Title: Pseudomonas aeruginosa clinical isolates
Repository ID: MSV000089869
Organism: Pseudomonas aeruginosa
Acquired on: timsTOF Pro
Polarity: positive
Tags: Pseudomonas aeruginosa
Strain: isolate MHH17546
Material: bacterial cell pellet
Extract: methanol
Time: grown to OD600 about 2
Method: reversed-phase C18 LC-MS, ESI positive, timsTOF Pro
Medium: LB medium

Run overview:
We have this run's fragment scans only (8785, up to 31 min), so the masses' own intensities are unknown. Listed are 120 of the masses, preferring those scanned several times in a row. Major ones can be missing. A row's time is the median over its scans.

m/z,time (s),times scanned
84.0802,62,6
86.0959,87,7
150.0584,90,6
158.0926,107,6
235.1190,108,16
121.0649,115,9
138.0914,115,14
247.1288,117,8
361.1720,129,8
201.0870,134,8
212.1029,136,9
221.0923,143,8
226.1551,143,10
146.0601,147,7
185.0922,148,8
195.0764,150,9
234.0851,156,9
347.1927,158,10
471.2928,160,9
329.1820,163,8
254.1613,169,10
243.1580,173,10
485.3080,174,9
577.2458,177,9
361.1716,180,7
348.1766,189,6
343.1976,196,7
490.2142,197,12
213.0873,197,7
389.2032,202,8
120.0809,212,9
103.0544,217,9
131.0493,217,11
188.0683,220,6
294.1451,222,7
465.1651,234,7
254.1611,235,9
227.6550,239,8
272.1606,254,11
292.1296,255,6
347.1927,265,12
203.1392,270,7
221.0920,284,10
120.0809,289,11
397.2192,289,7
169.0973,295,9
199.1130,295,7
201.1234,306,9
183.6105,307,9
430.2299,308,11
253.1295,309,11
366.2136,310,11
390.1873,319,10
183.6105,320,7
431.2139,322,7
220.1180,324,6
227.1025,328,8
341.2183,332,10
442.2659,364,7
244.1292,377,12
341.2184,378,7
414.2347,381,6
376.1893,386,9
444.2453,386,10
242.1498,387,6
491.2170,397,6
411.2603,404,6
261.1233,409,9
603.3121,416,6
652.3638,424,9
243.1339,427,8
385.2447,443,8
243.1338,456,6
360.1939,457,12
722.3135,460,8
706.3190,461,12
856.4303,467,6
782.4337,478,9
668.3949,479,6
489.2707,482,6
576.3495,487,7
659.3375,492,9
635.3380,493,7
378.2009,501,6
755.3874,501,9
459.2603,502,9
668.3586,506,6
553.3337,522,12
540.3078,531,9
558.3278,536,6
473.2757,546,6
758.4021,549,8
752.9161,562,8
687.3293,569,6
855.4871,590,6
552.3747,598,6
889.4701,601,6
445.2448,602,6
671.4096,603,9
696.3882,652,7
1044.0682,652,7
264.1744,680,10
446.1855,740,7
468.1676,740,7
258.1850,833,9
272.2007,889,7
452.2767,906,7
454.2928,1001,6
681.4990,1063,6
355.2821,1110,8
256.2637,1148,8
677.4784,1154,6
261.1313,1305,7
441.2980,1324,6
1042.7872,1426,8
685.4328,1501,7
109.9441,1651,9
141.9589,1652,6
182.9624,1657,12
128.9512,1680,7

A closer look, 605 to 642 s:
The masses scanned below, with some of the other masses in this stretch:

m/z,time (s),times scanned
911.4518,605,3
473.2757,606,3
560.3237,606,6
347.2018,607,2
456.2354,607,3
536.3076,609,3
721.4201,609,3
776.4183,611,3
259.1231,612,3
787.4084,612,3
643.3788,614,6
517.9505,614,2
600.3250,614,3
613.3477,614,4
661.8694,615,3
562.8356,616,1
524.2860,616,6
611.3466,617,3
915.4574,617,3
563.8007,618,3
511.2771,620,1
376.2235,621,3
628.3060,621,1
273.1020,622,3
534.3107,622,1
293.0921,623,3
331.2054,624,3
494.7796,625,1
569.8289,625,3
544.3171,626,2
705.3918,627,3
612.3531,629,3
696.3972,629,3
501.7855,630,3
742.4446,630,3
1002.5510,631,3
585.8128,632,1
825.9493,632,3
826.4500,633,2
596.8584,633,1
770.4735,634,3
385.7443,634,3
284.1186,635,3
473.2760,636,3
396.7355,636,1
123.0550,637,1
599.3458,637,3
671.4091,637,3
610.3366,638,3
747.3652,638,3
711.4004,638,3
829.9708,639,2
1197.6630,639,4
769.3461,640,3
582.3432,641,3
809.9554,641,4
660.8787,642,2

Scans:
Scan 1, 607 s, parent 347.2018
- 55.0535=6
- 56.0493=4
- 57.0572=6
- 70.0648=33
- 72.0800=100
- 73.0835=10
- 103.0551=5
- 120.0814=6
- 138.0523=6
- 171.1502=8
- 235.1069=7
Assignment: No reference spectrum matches. No formula scored well. Low-mass fragments fit 120.0814 C8H10N+, 70.0648 C4H8N+. Possible markers: 70.0648 (proline immonium).

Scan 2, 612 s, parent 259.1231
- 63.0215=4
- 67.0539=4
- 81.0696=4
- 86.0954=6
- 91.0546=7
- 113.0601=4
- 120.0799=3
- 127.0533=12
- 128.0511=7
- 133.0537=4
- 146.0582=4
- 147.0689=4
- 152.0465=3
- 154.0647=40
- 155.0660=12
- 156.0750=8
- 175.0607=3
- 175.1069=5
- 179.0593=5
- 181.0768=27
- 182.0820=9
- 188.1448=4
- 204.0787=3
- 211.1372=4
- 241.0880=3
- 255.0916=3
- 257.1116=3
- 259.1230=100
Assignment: Tentative composition C18H15N2+. This scan alone may not settle the call.
Peak assignments:
- 67.0539 = C5H7+
- 81.0696 = C6H9+
- 91.0546 = C7H7+
- 120.0799 = C8H10N+
- 127.0533 = C10H7+
- 154.0647 = C11H8N+
- 181.0768 = C12H9N2+ loss of C6H6
- 259.1230 = C18H15N2+ (precursor)
Structure candidates for C18H14N2 [M+H]+, most likely first:
- Marinoquinoline C, c1ccc(Cc2nc3ccccc3c3cc[nH]c23)cc1 0.17
- none of these 0.83

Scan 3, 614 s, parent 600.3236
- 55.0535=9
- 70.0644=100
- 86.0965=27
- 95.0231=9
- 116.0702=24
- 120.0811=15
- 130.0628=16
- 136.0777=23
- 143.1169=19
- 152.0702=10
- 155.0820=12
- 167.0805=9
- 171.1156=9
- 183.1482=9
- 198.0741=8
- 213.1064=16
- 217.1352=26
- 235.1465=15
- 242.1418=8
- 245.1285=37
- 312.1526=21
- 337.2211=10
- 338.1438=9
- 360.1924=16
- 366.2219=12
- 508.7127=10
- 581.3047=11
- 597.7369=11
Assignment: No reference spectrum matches. No formula scored well. Low-mass fragments fit 155.0820 C7H11N2O2+, 120.0811 C8H10N+, 116.0702 C5H10NO2+, 86.0965 C5H12N+. Possible markers: 120.0811 (phenylalanine immonium), 86.0965 (leucine or isoleucine immonium).

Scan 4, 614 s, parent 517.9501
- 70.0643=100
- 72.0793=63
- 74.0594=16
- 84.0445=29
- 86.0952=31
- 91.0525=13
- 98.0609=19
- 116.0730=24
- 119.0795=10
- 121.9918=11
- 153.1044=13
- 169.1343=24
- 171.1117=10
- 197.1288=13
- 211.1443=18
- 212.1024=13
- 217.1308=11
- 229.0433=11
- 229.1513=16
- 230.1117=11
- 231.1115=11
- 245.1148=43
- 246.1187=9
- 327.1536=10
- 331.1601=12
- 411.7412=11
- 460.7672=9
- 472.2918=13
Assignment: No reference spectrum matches. No formula scored well. Low-mass fragments fit 84.0445 C4H6NO+, 74.0594 C3H8NO+. Possible markers: 84.0445 (glutamate or glutamine fragment).

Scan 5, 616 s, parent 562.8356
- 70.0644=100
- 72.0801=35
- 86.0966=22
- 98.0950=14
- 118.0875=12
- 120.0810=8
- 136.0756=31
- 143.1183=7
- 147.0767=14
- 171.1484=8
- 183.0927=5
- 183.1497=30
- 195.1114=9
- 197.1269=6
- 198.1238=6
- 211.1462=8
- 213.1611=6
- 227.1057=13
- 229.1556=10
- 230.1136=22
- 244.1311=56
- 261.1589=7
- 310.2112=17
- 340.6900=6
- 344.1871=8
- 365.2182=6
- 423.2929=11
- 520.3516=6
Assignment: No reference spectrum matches. No formula scored well. Low-mass fragments fit 147.0767 C5H11N2O3+, 143.1183 C7H15N2O+, 136.0756 C8H10NO+, 120.0810 C8H10N+, 86.0966 C5H12N+. Possible markers: 136.0756 (tyrosine immonium), 86.0966 (leucine or isoleucine immonium).

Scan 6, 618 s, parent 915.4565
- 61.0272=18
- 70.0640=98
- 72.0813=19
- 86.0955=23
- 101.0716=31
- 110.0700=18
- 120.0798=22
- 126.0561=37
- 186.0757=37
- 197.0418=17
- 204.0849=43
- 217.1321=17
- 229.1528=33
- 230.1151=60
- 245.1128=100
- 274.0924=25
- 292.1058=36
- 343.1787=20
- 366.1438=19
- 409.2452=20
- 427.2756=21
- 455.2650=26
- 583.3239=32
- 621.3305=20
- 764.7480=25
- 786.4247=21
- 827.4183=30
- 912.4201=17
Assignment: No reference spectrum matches. No formula scored well. Low-mass fragments fit 101.0716 C4H9N2O+, 72.0813 C4H10N+.

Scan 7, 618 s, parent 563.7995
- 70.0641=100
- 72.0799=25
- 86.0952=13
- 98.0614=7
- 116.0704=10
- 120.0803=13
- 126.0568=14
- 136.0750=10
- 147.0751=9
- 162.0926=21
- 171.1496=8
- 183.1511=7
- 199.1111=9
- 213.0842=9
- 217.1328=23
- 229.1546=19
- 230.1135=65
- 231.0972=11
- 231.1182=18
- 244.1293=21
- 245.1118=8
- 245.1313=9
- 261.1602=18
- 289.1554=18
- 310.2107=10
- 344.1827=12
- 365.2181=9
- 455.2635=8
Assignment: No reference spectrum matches. No formula scored well. Low-mass fragments fit 171.1496 C9H19N2O+, 120.0803 C8H10N+, 116.0704 C5H10NO2+.

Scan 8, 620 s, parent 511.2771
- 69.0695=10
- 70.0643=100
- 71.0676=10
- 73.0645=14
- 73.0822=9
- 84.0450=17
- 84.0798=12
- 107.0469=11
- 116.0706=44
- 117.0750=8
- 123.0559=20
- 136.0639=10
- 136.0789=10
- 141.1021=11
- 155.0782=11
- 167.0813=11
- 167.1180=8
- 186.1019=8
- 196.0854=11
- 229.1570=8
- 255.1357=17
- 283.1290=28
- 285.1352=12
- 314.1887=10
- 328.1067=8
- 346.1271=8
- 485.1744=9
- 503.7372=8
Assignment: Likely formula C24H38N4O8 ([M+H]+, ion C24H39N4O8+). This scan alone may not settle the call.
Peak assignments:
- 69.0695 = C5H9+
- 70.0643 = C4H8N+
- 73.0645 = C4H9O+
- 84.0450 = C4H6NO+
- 84.0798 = C5H10N+
- 107.0469 = C5H5N3+•
- 116.0706 = C5H10NO2+
- 123.0559 = C6H7N2O+
- 136.0639 = C7H8N2O+•
- 141.1021 = C7H13N2O+
- 167.0813 = C8H11N2O2+
- 167.1180 = C9H15N2O+
- 186.1019 = C11H12N3+
- 255.1357 = C15H17N3O+•
- 283.1290 = C13H19N2O5+
- 285.1352 = C17H19NO3+•

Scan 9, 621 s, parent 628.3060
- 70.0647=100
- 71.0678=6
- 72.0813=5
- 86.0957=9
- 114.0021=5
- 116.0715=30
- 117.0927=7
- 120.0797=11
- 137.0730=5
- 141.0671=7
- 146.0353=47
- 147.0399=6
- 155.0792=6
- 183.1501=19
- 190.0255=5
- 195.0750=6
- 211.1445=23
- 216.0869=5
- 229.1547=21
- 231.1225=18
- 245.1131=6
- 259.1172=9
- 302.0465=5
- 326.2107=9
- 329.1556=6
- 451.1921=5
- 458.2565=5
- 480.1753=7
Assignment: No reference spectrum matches. No formula scored well. Low-mass fragments fit 72.0813 C4H10N+, 70.0647 C4H8N+. Possible markers: 70.0647 (proline immonium).

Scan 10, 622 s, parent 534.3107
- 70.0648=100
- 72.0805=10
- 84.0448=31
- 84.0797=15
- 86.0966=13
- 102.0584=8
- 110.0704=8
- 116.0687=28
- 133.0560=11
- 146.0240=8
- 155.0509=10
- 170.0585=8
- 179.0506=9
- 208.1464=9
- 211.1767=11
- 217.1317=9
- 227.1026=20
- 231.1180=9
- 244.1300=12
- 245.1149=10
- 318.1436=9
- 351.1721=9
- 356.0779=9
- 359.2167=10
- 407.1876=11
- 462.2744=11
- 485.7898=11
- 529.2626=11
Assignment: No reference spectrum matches. No formula scored well. Low-mass fragments fit 86.0966 C5H12N+, 84.0448 C4H6NO+, 72.0805 C4H10N+, 70.0648 C4H8N+. Possible markers: 84.0448 (glutamate or glutamine fragment), 70.0648 (proline immonium).

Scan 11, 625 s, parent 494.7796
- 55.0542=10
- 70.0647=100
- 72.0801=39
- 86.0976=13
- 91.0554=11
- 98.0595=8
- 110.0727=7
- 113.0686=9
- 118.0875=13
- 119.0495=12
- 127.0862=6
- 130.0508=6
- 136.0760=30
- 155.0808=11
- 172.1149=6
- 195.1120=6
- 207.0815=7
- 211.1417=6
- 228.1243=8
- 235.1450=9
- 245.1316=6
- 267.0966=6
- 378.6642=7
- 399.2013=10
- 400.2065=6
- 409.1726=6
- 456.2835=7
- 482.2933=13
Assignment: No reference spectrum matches. No formula scored well. Low-mass fragments fit 136.0760 C8H10NO+, 70.0647 C4H8N+, 55.0542 C4H7+. Possible markers: 136.0760 (tyrosine immonium), 70.0647 (proline immonium).

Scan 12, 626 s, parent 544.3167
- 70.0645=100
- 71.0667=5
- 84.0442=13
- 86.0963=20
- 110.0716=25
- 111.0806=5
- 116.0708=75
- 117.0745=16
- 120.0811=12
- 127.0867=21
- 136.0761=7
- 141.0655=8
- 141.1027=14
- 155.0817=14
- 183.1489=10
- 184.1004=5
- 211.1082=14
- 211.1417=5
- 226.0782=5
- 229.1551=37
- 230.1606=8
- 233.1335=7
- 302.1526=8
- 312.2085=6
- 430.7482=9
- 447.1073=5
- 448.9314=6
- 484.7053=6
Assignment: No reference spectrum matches. Formula candidates: C33H42N3O4+, score 0.30. Low-mass fragments fit 155.0817 C7H11N2O2+, 141.1027 C7H13N2O+, 141.0655 C6H9N2O2+, 136.0761 C8H10NO+, 127.0867 C6H11N2O+, 120.0811 C8H10N+, 116.0708 C5H10NO2+, 111.0806 C7H11O+, 110.0716 C5H8N3+, 86.0963 C5H12N+, 84.0442 C4H6NO+, 70.0645 C4H8N+. Possible markers: 110.0716 (histidine immonium), 86.0963 (leucine or isoleucine immonium), 70.0645 (proline immonium).

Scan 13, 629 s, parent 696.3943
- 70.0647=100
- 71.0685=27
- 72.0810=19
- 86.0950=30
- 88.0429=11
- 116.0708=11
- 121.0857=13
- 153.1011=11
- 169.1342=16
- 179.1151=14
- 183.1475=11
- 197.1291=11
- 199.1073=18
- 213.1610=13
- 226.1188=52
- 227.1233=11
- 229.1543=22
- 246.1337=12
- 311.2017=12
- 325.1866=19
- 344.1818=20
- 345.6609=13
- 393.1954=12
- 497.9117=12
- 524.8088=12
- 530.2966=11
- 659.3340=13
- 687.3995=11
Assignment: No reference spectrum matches. No formula scored well. Low-mass fragments fit 169.1342 C9H17N2O+, 121.0857 C5H13O3+, 116.0708 C5H10NO2+, 72.0810 C4H10N+, 70.0647 C4H8N+. Possible markers: 70.0647 (proline immonium).

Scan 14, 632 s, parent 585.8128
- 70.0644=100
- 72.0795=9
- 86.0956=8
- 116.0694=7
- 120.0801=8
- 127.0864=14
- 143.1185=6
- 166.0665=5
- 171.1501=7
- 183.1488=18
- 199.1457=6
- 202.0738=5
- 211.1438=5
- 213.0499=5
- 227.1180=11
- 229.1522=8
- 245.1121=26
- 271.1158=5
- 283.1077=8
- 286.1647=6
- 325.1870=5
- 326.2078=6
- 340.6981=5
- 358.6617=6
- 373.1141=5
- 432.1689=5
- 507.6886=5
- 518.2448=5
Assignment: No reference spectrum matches. No formula scored well. Low-mass fragments fit 143.1185 C7H15N2O+, 127.0864 C6H11N2O+.

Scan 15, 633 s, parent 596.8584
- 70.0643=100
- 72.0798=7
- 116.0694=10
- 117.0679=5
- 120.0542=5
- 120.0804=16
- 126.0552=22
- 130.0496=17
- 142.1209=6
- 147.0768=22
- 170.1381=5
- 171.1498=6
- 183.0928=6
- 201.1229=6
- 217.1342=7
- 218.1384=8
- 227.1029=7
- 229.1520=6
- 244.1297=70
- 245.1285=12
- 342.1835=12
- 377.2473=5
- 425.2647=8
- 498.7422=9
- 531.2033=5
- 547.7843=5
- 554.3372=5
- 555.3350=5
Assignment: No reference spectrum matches. No formula scored well. Low-mass fragments fit 171.1498 C9H19N2O+, 147.0768 C5H11N2O3+, 130.0496 C5H8NO3+, 126.0552 C6H8NO2+, 120.0804 C8H10N+. Possible markers: 120.0804 (phenylalanine immonium).

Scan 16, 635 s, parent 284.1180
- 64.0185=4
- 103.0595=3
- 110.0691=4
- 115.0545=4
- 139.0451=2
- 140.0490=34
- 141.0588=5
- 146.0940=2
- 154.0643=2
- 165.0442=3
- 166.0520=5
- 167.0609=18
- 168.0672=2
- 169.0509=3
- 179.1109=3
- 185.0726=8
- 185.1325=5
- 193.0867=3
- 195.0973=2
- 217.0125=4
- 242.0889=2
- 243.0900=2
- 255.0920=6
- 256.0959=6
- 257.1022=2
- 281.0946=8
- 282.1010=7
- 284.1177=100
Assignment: Likely formula C19H13N3 ([M+H]+, ion C19H14N3+). This scan alone may not settle the call.
Peak assignments:
- 64.0185 = C4H2N+
- 115.0545 = C9H7+
- 140.0490 = C10H6N+
- 154.0643 = C11H8N+
- 166.0520 = C11H6N2+•
- 167.0609 = C11H7N2+
- 255.0920 = C18H11N2+ loss of CH3N
- 284.1177 = C19H14N3+ (precursor)
Structure candidates for C19H13N3 [M+H]+, most likely first:
- Eudistomin U, c1ccc2c(-c3nccc4c3[nH]c3ccccc34)c[nH]c2c1 0.17
- Marinoquinoline E, c1ccc2c(c1)nc(-c1c[nH]c3ccccc13)c1[nH]ccc12 0.08
- 1-(2H-indol-3-yl)-9H-pyrido[3,4-b]indole, c1ccc2c(c1)=NCC=2c1nccc2c1[nH]c1ccccc12 0.07
- none of these 0.68

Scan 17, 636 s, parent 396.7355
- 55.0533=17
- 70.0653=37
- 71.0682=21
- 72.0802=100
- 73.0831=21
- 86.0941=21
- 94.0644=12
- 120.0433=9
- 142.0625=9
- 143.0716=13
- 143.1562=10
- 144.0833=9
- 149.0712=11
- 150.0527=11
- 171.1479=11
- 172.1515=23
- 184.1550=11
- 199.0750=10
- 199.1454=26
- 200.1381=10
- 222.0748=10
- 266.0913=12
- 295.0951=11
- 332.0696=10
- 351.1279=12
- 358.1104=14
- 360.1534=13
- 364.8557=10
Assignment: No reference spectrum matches. No formula scored well. Low-mass fragments fit 72.0802 C4H10N+, 70.0653 C4H8N+. Possible markers: 70.0653 (proline immonium).

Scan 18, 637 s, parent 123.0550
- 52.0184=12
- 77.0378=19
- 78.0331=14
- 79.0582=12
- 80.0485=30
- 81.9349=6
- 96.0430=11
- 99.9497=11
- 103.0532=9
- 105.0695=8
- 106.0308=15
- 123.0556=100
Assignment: Tentative composition C6H7N2O+. This spectrum alone may not be enough to confirm it.

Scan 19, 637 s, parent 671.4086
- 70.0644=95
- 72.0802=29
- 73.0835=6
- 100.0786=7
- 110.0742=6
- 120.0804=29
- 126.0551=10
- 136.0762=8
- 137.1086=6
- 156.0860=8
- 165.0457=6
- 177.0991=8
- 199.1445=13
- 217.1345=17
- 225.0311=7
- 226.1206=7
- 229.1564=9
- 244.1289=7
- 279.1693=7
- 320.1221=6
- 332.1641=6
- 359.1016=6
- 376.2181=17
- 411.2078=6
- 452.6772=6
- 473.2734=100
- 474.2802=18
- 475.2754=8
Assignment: [M+H]+ of C35H54N6O7; a weak lead is CC(C)CC(NC(=O)C(Cc1ccccc1)NC(=O)C1CCCN1C(=O)C1CCCN1C(=O)C(NC(=O)C(N)C(C)C)C(C)C)C(=O)O or something close to it.
Peak assignments:
- 70.0644 = C4H8N+
- 72.0802 = C4H10N+
- 120.0804 = C8H10N+
- 126.0551 = C6H8NO2+
- 136.0762 = C8H10NO+
- 177.0991 = C5H13N4O3+
- 199.1445 = C10H19N2O2+
- 217.1345 = C13H17N2O+
- 244.1289 = C10H18N3O4+
- 332.1641 = C22H22NO2+
- 376.2181 = C15H30N5O6+
- 473.2734 = C20H37N6O7+
- 474.2802 = C20H38N6O7+•
Structure candidates for C35H54N6O7 [M+H]+, most likely first:
- CC(C)CC(NC(=O)C(Cc1ccccc1)NC(=O)C1CCCN1C(=O)C1CCCN1C(=O)C(NC(=O)C(N)C(C)C)C(C)C)C(=O)O 0.28
- CCC(C)C(NC(=O)C(Cc1ccccc1)NC(=O)C1CCCN1C(=O)C1CCCN1C(=O)C(NC(=O)C(N)C(C)C)C(C)C)C(=O)O (in silico) 0.08
- none of these 0.64

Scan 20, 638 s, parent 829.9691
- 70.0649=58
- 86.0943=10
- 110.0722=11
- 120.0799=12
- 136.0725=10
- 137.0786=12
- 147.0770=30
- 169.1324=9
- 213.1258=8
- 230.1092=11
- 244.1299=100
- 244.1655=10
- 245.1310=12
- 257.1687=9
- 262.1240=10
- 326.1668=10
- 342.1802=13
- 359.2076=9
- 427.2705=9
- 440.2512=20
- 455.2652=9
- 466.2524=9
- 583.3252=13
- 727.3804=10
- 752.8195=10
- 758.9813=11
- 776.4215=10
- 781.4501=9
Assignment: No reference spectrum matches. No formula scored well. Low-mass fragments fit 147.0770 C5H11N2O3+, 70.0649 C4H8N+. Possible markers: 70.0649 (proline immonium).

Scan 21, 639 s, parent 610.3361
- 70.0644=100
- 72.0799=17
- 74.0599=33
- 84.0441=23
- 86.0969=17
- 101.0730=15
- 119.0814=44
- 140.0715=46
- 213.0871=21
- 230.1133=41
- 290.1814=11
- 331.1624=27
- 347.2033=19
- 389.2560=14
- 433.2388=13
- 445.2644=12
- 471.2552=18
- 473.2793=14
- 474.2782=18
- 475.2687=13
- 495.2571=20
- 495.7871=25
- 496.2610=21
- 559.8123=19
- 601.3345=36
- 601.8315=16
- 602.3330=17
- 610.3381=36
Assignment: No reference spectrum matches. No formula scored well. Low-mass fragments fit 119.0814 C4H11N2O2+, 86.0969 C5H12N+, 84.0441 C4H6NO+, 74.0599 C3H8NO+. Possible markers: 86.0969 (leucine or isoleucine immonium), 84.0441 (glutamate or glutamine fragment).

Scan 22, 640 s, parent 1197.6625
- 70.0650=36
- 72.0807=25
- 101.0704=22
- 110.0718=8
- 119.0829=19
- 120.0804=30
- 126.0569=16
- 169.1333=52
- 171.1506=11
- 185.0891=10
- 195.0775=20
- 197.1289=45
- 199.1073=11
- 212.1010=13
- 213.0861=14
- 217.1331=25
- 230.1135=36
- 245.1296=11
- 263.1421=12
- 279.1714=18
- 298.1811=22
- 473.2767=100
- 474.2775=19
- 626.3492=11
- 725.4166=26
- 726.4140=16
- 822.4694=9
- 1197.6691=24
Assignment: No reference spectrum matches. No formula scored well. Low-mass fragments fit 169.1333 C9H17N2O+, 120.0804 C8H10N+, 101.0704 C4H9N2O+, 72.0807 C4H10N+, 70.0650 C4H8N+. Possible markers: 120.0804 (phenylalanine immonium), 70.0650 (proline immonium).

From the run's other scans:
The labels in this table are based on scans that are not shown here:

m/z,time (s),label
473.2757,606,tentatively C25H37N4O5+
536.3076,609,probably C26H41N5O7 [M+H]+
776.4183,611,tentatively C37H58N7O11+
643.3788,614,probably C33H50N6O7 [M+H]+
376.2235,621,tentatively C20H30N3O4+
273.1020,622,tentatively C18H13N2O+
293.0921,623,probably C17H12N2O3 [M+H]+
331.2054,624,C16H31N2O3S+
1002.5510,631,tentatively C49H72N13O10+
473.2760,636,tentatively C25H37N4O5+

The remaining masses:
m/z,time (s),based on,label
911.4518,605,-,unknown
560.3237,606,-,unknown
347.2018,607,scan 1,unknown
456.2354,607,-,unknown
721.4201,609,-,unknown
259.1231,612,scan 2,tentatively C18H15N2+
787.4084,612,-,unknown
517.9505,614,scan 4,unknown
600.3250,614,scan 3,unknown
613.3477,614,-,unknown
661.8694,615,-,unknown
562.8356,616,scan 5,unknown
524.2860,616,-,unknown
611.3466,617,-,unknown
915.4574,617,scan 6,unknown
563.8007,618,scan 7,unknown
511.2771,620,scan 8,probably C24H38N4O8 [M+H]+
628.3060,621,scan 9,unknown
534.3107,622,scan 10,unknown
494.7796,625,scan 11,unknown
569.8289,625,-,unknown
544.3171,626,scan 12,unknown
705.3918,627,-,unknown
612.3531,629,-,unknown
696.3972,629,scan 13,unknown
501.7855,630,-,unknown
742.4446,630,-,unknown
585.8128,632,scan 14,unknown
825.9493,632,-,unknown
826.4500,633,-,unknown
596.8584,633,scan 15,unknown
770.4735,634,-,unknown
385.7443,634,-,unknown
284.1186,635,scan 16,probably C19H13N3 [M+H]+
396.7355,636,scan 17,unknown
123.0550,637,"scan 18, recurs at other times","tentatively C6H7N2O+ (perhaps background, or a peak's tail)"
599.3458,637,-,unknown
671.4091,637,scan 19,"tentatively CC(C)CC(NC(=O)C(Cc1ccccc1)NC(=O)C1CCCN1C(=O)C1CCCN1C(=O)C(NC(=O)C(N)C(C)C)C(C)C)C(=O)O or an isomer, C35H54N6O7 [M+H]+"
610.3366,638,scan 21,unknown
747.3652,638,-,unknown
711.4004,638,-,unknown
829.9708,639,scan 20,unknown
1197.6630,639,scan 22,unknown
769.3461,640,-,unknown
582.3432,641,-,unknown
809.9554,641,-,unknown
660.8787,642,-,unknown